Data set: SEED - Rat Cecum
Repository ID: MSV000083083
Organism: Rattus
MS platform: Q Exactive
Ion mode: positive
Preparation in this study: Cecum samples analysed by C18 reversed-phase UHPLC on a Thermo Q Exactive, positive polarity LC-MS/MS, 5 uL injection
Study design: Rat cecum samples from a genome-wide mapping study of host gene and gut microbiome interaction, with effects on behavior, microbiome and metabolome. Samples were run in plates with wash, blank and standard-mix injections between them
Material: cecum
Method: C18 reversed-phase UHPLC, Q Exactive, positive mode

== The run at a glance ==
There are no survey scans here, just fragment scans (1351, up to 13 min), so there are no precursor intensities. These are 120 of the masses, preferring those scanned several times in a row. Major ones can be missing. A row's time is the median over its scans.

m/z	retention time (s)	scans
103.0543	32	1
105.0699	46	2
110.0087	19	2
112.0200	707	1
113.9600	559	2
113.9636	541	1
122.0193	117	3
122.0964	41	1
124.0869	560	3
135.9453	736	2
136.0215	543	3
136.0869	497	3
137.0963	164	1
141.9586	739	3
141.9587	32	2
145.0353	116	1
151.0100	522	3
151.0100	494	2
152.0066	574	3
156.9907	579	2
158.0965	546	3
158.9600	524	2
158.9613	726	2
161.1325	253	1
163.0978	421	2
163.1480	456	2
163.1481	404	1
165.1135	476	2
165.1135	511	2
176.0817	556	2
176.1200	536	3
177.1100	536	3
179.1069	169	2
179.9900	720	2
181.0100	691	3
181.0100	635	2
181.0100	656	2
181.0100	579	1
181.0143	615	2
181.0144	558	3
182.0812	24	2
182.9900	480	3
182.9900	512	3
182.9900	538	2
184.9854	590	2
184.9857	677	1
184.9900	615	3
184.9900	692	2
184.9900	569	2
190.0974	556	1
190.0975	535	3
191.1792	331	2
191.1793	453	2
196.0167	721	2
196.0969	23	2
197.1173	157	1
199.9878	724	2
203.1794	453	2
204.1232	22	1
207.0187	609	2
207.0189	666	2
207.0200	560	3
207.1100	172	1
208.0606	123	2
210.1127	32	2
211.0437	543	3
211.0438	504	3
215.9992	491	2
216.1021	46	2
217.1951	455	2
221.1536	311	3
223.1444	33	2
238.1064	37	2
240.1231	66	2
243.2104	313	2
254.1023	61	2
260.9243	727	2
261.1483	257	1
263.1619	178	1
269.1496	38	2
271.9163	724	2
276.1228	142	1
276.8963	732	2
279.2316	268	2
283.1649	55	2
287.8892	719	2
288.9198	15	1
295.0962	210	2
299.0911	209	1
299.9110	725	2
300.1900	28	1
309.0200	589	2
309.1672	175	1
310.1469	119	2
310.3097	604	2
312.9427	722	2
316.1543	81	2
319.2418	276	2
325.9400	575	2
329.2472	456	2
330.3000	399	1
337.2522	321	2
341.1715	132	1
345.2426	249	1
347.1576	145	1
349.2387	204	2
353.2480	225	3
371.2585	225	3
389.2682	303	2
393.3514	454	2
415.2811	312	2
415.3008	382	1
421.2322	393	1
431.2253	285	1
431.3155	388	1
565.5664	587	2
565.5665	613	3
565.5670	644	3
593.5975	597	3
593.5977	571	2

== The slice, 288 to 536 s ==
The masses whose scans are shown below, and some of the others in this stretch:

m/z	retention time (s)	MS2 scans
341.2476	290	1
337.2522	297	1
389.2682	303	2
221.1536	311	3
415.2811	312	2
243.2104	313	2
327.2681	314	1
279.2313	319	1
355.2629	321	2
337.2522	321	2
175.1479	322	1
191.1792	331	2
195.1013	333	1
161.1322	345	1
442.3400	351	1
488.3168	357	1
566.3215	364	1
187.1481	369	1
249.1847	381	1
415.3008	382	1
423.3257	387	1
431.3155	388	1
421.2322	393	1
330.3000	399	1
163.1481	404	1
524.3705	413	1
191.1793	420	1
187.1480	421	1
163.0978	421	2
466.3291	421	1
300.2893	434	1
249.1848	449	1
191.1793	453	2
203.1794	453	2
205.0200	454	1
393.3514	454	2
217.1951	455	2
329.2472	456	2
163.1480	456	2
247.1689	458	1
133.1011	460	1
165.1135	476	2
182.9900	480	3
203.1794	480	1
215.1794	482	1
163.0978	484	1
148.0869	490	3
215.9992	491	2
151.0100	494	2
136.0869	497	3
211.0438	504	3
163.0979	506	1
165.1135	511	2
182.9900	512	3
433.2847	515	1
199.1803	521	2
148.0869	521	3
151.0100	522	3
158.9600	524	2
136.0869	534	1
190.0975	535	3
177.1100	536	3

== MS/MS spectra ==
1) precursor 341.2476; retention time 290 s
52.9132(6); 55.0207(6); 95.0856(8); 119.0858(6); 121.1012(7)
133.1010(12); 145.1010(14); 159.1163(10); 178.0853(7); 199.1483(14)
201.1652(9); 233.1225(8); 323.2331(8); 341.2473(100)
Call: Ion formula C23H33O2+; adduct and structure open. (p = 0.99).
Chance of each structure: Medrogestone, CC(=O)C1(C)CCC2C3C=C(C)C4=CC(=O)CCC4(C)C3CCC21C as [M+H]+ (0.33); CC(=O)OC1CCC2(C)C(CCC3C4CC=C(C(C)=O)C4(C)CCC32)C1 as [M+H-H2O]+ (0.03); C#CC1(O)CC2C(CCC3CC(=O)CCC32C)C2CCC(C(C)O)C21C as [M+H-H2O]+ (0.03); none of these (0.61)
Peaks: 341.2473 = C23H33O2+ (precursor); 199.1483 = C15H19+; 159.1163 = C12H15+; 145.1010 = C11H13+; 133.1010 = C10H13+; 121.1012 = C9H13+; 119.0858 = C9H11+; 95.0856 = C7H11+

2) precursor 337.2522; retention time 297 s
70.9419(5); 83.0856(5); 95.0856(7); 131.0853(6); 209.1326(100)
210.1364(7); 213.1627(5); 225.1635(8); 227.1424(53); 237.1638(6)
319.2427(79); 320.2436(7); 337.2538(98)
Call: Best ion formula, uncertain: C24H33O+. (p = 0.84).
Peaks: 337.2538 = C24H33O+ (precursor); 319.2427 = C24H31+ (H2O lost); 237.1638 = C18H21+; 227.1424 = C16H19O+; 225.1635 = C17H21+; 209.1326 = C16H17+; 131.0853 = C10H11+; 95.0856 = C7H11+; 83.0856 = C6H11+

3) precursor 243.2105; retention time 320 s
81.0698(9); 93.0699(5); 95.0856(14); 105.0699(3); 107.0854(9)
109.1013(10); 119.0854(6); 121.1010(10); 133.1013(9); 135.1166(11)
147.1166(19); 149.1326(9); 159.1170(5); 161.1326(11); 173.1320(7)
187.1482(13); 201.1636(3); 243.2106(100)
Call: Ion formula C18H27+; adduct and structure open. (p = 1.00).
Peaks: 243.2106 = C18H27+ (precursor); 201.1636 = C15H21+ (C3H6 lost); 187.1482 = C14H19+ (C4H8 lost); 173.1320 = C13H17+ (C5H10 lost); 161.1326 = C12H17+ (C6H10 lost); 159.1170 = C12H15+ (C6H12 lost); 149.1326 = C11H17+ (C7H10 lost); 147.1166 = C11H15+ (C7H12 lost); 135.1166 = C10H15+; 133.1013 = C10H13+; 121.1010 = C9H13+; 119.0854 = C9H11+; 109.1013 = C8H13+; 107.0854 = C8H11+; 105.0699 = C8H9+; 95.0856 = C7H11+; 93.0699 = C7H9+; 81.0698 = C6H9+

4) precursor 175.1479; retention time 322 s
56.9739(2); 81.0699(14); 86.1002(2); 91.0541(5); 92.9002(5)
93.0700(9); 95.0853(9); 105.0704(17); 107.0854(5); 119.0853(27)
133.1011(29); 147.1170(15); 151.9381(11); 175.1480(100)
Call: Ion formula C13H19+; adduct and structure open. (p = 1.00).
Peaks: 175.1480 = C13H19+ (precursor); 147.1170 = C11H15+ (C2H4 lost); 133.1011 = C10H13+ (C3H6 lost); 119.0853 = C9H11+ (C4H8 lost); 107.0854 = C8H11+ (C5H8 lost); 105.0704 = C8H9+ (C5H10 lost); 95.0853 = C7H11+ (C6H8 lost); 93.0700 = C7H9+ (C6H10 lost); 91.0541 = C7H7+ (C6H12 lost); 81.0699 = C6H9+ (C7H10 lost)

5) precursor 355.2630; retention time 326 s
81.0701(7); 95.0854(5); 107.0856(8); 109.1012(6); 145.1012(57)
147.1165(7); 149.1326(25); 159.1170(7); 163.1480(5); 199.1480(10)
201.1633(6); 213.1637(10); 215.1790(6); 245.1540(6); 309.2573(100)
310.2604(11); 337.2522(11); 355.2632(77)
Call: Ion formula C24H35O2+; adduct and structure open. (p = 1.00). Likely class: Steroids and steroid derivatives.
Peaks: 355.2632 = C24H35O2+ (precursor); 337.2522 = C24H33O+ (H2O lost); 309.2573 = C23H33+ (CH2O2 lost); 245.1540 = C16H21O2+; 215.1790 = C16H23+; 213.1637 = C16H21+; 201.1633 = C15H21+; 199.1480 = C15H19+; 163.1480 = C12H19+; 159.1170 = C12H15+; 149.1326 = C11H17+; 147.1165 = C11H15+; 145.1012 = C11H13+; 109.1012 = C8H13+; 107.0856 = C8H11+; 95.0854 = C7H11+; 81.0701 = C6H9+

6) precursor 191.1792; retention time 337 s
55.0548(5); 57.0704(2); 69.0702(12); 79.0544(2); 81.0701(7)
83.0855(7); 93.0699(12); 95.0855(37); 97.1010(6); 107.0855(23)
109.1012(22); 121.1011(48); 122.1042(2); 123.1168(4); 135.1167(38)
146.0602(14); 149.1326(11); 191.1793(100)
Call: Ion formula C14H23+; adduct and structure open. (p = 1.00).
Peaks: 191.1793 = C14H23+ (precursor); 149.1326 = C11H17+ (C3H6 lost); 135.1167 = C10H15+ (C4H8 lost); 123.1168 = C9H15+ (C5H8 lost); 121.1011 = C9H13+ (C5H10 lost); 109.1012 = C8H13+ (C6H10 lost); 107.0855 = C8H11+ (C6H12 lost); 97.1010 = C7H13+ (C7H10 lost); 95.0855 = C7H11+ (C7H12 lost); 93.0699 = C7H9+ (C7H14 lost); 83.0855 = C6H11+; 81.0701 = C6H9+; 69.0702 = C5H9+; 55.0548 = C4H7+

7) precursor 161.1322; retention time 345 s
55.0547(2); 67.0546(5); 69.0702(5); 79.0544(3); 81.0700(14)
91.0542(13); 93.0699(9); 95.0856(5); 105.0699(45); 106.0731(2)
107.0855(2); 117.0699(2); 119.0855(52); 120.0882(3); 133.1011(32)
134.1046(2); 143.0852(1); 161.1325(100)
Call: Ion formula C12H17+; adduct and structure open. (p = 0.99).
Peaks: 161.1325 = C12H17+ (precursor); 133.1011 = C10H13+ (C2H4 lost); 119.0855 = C9H11+ (C3H6 lost); 107.0855 = C8H11+ (C4H6 lost); 105.0699 = C8H9+ (C4H8 lost); 95.0856 = C7H11+ (C5H6 lost); 93.0699 = C7H9+ (C5H8 lost); 91.0542 = C7H7+ (C5H10 lost); 81.0700 = C6H9+ (C6H8 lost); 79.0544 = C6H7+ (C6H10 lost); 69.0702 = C5H9+ (C7H8 lost); 67.0546 = C5H7+ (C7H10 lost)

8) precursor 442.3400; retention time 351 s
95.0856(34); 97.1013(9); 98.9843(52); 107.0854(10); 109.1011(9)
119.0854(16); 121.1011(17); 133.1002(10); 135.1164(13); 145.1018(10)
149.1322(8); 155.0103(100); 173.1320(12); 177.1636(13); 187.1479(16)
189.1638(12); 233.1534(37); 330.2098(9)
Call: Best ion formula, uncertain: C29H45O3+. What was isolated is the M+1 isotope of that ion. (p = 0.78)

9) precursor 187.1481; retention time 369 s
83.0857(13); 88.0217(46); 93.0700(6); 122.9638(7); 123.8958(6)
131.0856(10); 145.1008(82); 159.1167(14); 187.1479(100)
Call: Ion formula C14H19+; adduct and structure open. (p = 1.00).
Peaks: 187.1479 = C14H19+ (precursor); 159.1167 = C12H15+ (C2H4 lost); 145.1008 = C11H13+ (C3H6 lost); 131.0856 = C10H11+ (C4H8 lost); 93.0700 = C7H9+ (C7H10 lost); 83.0857 = C6H11+

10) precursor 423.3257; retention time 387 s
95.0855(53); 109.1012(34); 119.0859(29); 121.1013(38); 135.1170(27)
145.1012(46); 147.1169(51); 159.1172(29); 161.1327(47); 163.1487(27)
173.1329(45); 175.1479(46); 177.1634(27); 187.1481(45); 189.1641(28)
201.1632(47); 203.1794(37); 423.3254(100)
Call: Ion formula C29H43O2+; adduct and structure open. (p = 1.00).
Peaks: 423.3254 = C29H43O2+ (precursor); 203.1794 = C15H23+; 201.1632 = C15H21+; 189.1641 = C14H21+; 187.1481 = C14H19+; 177.1634 = C13H21+; 175.1479 = C13H19+; 173.1329 = C13H17+; 163.1487 = C12H19+; 161.1327 = C12H17+; 159.1172 = C12H15+; 147.1169 = C11H15+; 145.1012 = C11H13+; 135.1170 = C10H15+; 121.1013 = C9H13+; 119.0859 = C9H11+; 109.1012 = C8H13+; 95.0855 = C7H11+

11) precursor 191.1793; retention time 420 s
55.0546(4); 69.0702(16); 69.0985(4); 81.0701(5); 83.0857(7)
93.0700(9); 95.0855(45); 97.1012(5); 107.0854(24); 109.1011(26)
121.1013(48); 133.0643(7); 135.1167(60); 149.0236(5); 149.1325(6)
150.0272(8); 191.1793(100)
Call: Ion formula C14H23+; adduct and structure open. (p = 1.00).
Peaks: 191.1793 = C14H23+ (precursor); 149.1325 = C11H17+ (C3H6 lost); 135.1167 = C10H15+ (C4H8 lost); 121.1013 = C9H13+ (C5H10 lost); 109.1011 = C8H13+ (C6H10 lost); 107.0854 = C8H11+ (C6H12 lost); 97.1012 = C7H13+ (C7H10 lost); 95.0855 = C7H11+ (C7H12 lost); 93.0700 = C7H9+ (C7H14 lost); 83.0857 = C6H11+; 81.0701 = C6H9+; 69.0702 = C5H9+; 55.0546 = C4H7+

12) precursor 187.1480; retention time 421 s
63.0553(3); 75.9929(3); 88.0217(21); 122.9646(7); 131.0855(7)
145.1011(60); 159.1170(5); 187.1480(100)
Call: Ion formula C14H19+; adduct and structure open. (p = 1.00).
Peaks: 187.1480 = C14H19+ (precursor); 159.1170 = C12H15+ (C2H4 lost); 145.1011 = C11H13+ (C3H6 lost); 131.0855 = C10H11+ (C4H8 lost)

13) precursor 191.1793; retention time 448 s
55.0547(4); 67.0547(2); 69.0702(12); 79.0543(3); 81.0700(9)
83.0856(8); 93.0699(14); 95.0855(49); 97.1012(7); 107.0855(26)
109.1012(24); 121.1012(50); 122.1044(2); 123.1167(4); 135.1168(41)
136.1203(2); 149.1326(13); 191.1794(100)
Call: Ion formula C14H23+; adduct and structure open. (p = 1.00).
Peaks: 191.1794 = C14H23+ (precursor); 149.1326 = C11H17+ (C3H6 lost); 135.1168 = C10H15+ (C4H8 lost); 123.1167 = C9H15+ (C5H8 lost); 121.1012 = C9H13+ (C5H10 lost); 109.1012 = C8H13+ (C6H10 lost); 107.0855 = C8H11+ (C6H12 lost); 97.1012 = C7H13+ (C7H10 lost); 95.0855 = C7H11+ (C7H12 lost); 93.0699 = C7H9+ (C7H14 lost); 83.0856 = C6H11+; 81.0700 = C6H9+; 79.0543 = C6H7+; 69.0702 = C5H9+; 67.0547 = C5H7+; 55.0547 = C4H7+

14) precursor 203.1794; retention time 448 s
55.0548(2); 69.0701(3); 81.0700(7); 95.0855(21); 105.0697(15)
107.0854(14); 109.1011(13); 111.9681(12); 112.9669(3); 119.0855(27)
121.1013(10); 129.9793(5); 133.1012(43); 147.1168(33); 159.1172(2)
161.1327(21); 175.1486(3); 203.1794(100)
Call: Ion formula C15H23+; adduct and structure open. (p = 1.00).
Peaks: 203.1794 = C15H23+ (precursor); 175.1486 = C13H19+ (C2H4 lost); 161.1327 = C12H17+ (C3H6 lost); 159.1172 = C12H15+ (C3H8 lost); 147.1168 = C11H15+ (C4H8 lost); 133.1012 = C10H13+ (C5H10 lost); 121.1013 = C9H13+ (C6H10 lost); 119.0855 = C9H11+ (C6H12 lost); 109.1011 = C8H13+ (C7H10 lost); 107.0854 = C8H11+ (C7H12 lost); 105.0697 = C8H9+ (C7H14 lost); 95.0855 = C7H11+; 81.0700 = C6H9+; 69.0701 = C5H9+; 55.0548 = C4H7+

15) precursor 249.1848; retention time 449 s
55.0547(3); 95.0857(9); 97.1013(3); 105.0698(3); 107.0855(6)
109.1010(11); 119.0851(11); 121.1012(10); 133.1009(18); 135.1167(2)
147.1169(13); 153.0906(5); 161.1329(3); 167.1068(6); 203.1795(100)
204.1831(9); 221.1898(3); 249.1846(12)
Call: Ion formula C16H25O2+; adduct and structure open. (p = 1.00).
Peaks: 249.1846 = C16H25O2+ (precursor); 203.1795 = C15H23+ (CH2O2 lost); 167.1068 = C10H15O2+ (C6H10 lost); 153.0906 = C9H13O2+ (C7H12 lost); 147.1169 = C11H15+; 133.1009 = C10H13+; 121.1012 = C9H13+; 119.0851 = C9H11+; 109.1010 = C8H13+; 107.0855 = C8H11+; 95.0857 = C7H11+

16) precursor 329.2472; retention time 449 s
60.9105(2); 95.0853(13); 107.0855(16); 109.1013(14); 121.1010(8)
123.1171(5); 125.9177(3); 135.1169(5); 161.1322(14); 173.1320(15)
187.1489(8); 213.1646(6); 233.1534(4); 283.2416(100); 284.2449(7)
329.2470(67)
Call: Ion formula C22H33O2+; adduct and structure open. (p = 1.00).
Peaks: 329.2470 = C22H33O2+ (precursor); 283.2416 = C21H31+ (CH2O2 lost); 213.1646 = C16H21+; 187.1489 = C14H19+; 173.1320 = C13H17+; 161.1322 = C12H17+; 135.1169 = C10H15+; 123.1171 = C9H15+; 121.1010 = C9H13+; 109.1013 = C8H13+; 107.0855 = C8H11+; 95.0853 = C7H11+

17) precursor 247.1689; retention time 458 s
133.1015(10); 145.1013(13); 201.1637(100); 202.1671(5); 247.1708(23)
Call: Ion C16H23O2+, likely [M+H]+ of C16H22O2; structure open. (p = 0.92).
Chance of each structure for C16H22O2 [M+H]+: 2-[4-[(1R,2R)-2-methylcyclohexyl]phenyl]propanoic acid, CC(C(=O)O)c1ccc(C2CCCCC2C)cc1 (0.12); none of these (0.88)
Peaks: 247.1708 = C16H23O2+ (precursor); 201.1637 = C15H21+ (CH2O2 lost); 145.1013 = C11H13+; 133.1015 = C10H13+

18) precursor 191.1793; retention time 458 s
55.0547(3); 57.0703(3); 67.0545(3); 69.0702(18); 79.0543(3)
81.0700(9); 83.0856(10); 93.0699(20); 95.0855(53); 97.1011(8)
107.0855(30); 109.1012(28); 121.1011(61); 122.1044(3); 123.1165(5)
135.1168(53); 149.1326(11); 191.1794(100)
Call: Ion formula C14H23+; adduct and structure open. (p = 1.00).
Peaks: 191.1794 = C14H23+ (precursor); 149.1326 = C11H17+ (C3H6 lost); 135.1168 = C10H15+ (C4H8 lost); 123.1165 = C9H15+ (C5H8 lost); 121.1011 = C9H13+ (C5H10 lost); 109.1012 = C8H13+ (C6H10 lost); 107.0855 = C8H11+ (C6H12 lost); 97.1011 = C7H13+ (C7H10 lost); 95.0855 = C7H11+ (C7H12 lost); 93.0699 = C7H9+ (C7H14 lost); 83.0856 = C6H11+; 81.0700 = C6H9+; 79.0543 = C6H7+; 69.0702 = C5H9+; 67.0545 = C5H7+; 57.0703 = C4H9+; 55.0547 = C4H7+

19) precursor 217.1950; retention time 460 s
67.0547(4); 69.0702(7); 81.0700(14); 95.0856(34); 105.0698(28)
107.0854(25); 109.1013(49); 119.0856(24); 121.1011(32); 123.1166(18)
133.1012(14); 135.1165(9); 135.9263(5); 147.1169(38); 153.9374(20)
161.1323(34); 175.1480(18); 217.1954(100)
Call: Ion formula C16H25+; adduct and structure open. (p = 1.00).
Peaks: 217.1954 = C16H25+ (precursor); 175.1480 = C13H19+ (C3H6 lost); 161.1323 = C12H17+ (C4H8 lost); 147.1169 = C11H15+ (C5H10 lost); 135.1165 = C10H15+ (C6H10 lost); 133.1012 = C10H13+ (C6H12 lost); 123.1166 = C9H15+ (C7H10 lost); 121.1011 = C9H13+ (C7H12 lost); 119.0856 = C9H11+ (C7H14 lost); 109.1013 = C8H13+; 107.0854 = C8H11+; 105.0698 = C8H9+; 95.0856 = C7H11+; 81.0700 = C6H9+; 69.0702 = C5H9+; 67.0547 = C5H7+

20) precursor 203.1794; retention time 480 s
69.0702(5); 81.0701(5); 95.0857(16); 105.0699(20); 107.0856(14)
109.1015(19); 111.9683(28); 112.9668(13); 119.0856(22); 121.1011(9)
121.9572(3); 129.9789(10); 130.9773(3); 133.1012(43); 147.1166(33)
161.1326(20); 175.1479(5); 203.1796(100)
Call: Ion formula C15H23+; adduct and structure open. (p = 1.00).
Peaks: 203.1796 = C15H23+ (precursor); 175.1479 = C13H19+ (C2H4 lost); 161.1326 = C12H17+ (C3H6 lost); 147.1166 = C11H15+ (C4H8 lost); 133.1012 = C10H13+ (C5H10 lost); 121.1011 = C9H13+ (C6H10 lost); 119.0856 = C9H11+ (C6H12 lost); 109.1015 = C8H13+ (C7H10 lost); 107.0856 = C8H11+ (C7H12 lost); 105.0699 = C8H9+ (C7H14 lost); 95.0857 = C7H11+; 81.0701 = C6H9+; 69.0702 = C5H9+

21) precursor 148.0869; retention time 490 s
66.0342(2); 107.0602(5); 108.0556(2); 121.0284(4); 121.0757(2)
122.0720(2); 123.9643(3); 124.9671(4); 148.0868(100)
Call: Ion formula C8H10N3+; adduct and structure open. (p = 1.00).
Peaks: 148.0868 = C8H10N3+ (precursor); 122.0720 = C6H8N3+ (C2H2 lost); 121.0757 = C7H9N2+ (HCN lost); 108.0556 = C5H6N3+ (C3H4 lost); 107.0602 = C6H7N2+ (C2H3N lost); 66.0342 = C4H4N+ (C4H6N2 lost)

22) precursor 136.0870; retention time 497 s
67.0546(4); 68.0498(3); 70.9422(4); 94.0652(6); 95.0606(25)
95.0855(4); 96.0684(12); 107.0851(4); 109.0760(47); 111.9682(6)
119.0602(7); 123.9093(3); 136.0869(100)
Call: Ion formula C7H10N3+; adduct and structure open. (p = 1.00).
Peaks: 136.0869 = C7H10N3+ (precursor); 119.0602 = C7H7N2+ (NH3 lost); 109.0760 = C6H9N2+ (HCN lost); 95.0606 = C5H7N2+ (C2H3N lost); 94.0652 = C6H8N+ (CH2N2 lost); 68.0498 = C4H6N+ (C3H4N2 lost); 67.0546 = C5H7+ (C2H3N3 lost)

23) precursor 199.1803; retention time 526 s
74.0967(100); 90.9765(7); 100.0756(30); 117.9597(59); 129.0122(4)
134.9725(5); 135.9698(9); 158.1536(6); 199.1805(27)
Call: Ion C11H23N2O+, likely [M+H]+ of C11H22N2O; structure open. (p = 0.99). Likely class: Organic carbonic acids and derivatives.
Chance of each structure for C11H22N2O [M+H]+: 3-cyclohexyl-1,1-diethylurea, CCN(CC)C(=O)NC1CCCCC1 (0.35); none of these (0.65)
Peaks: 199.1805 = C11H23N2O+ (precursor); 158.1536 = C9H20NO+ (C2H3N lost); 100.0756 = C5H10NO+ (C6H13N lost); 74.0967 = C4H12N+

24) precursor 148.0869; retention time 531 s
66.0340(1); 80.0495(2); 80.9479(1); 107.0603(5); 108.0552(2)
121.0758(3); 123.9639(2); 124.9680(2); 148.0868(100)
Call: Ion formula C8H10N3+; adduct and structure open. (p = 1.00).
Peaks: 148.0868 = C8H10N3+ (precursor); 121.0758 = C7H9N2+ (HCN lost); 108.0552 = C5H6N3+ (C3H4 lost); 107.0603 = C6H7N2+ (C2H3N lost); 80.0495 = C5H6N+ (C3H4N2 lost); 66.0340 = C4H4N+ (C4H6N2 lost)

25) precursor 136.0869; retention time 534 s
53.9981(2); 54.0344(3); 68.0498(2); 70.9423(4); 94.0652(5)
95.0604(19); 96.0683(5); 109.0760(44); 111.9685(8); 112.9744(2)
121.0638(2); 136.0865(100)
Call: Ion formula C7H10N3+; adduct and structure open. (p = 1.00).
Peaks: 136.0865 = C7H10N3+ (precursor); 109.0760 = C6H9N2+ (HCN lost); 95.0604 = C5H7N2+ (C2H3N lost); 94.0652 = C6H8N+ (CH2N2 lost); 68.0498 = C4H6N+ (C3H4N2 lost); 54.0344 = C3H4N+ (C4H6N2 lost)

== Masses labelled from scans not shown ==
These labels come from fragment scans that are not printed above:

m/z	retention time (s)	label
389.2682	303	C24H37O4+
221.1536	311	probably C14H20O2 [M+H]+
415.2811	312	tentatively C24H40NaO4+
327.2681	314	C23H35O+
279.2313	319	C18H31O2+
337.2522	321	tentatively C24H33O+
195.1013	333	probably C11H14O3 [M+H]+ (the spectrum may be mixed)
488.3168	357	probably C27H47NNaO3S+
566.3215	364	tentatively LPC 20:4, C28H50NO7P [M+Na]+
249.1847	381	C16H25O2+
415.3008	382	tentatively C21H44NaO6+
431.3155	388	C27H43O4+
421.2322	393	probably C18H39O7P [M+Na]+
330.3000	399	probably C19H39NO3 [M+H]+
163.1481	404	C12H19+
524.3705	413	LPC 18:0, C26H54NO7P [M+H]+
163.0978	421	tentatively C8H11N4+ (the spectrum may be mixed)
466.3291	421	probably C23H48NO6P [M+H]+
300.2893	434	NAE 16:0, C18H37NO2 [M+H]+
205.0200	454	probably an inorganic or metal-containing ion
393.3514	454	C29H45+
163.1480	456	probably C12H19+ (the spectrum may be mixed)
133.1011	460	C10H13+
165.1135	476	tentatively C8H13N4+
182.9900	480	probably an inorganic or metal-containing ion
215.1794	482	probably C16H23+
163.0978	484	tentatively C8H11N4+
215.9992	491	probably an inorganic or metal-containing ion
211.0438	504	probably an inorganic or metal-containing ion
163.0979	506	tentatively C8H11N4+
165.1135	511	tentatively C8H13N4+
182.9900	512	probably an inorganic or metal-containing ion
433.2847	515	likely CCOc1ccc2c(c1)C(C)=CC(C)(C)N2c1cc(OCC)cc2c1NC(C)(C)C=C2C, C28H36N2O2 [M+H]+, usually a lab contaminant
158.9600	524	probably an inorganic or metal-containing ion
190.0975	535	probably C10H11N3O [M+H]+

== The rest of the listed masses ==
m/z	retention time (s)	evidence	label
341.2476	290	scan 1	C23H33O2+
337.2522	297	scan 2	tentatively C24H33O+
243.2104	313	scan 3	C18H27+
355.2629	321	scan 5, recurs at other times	C24H35O2+ (perhaps background, or a peak's tail)
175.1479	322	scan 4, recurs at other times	C13H19+ (perhaps background, or a peak's tail)
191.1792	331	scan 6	C14H23+
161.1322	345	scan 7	C12H17+
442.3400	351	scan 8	perhaps an isotope peak of C29H45O3+
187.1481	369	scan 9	C14H19+
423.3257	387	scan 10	C29H43O2+
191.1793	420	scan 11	C14H23+
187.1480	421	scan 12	C14H19+
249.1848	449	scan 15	C16H25O2+
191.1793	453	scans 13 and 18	C14H23+
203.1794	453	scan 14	C15H23+
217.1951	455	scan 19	C16H25+
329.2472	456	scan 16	C22H33O2+
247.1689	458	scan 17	probably C16H22O2 [M+H]+
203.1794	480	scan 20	C15H23+
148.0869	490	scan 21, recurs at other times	C8H10N3+ (perhaps background, or a peak's tail)
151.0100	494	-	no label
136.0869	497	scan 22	C7H10N3+
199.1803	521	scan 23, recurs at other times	probably C11H22N2O [M+H]+ (perhaps background, or a peak's tail)
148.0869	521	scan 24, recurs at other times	C8H10N3+ (perhaps background, or a peak's tail)
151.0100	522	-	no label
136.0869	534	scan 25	C7H10N3+
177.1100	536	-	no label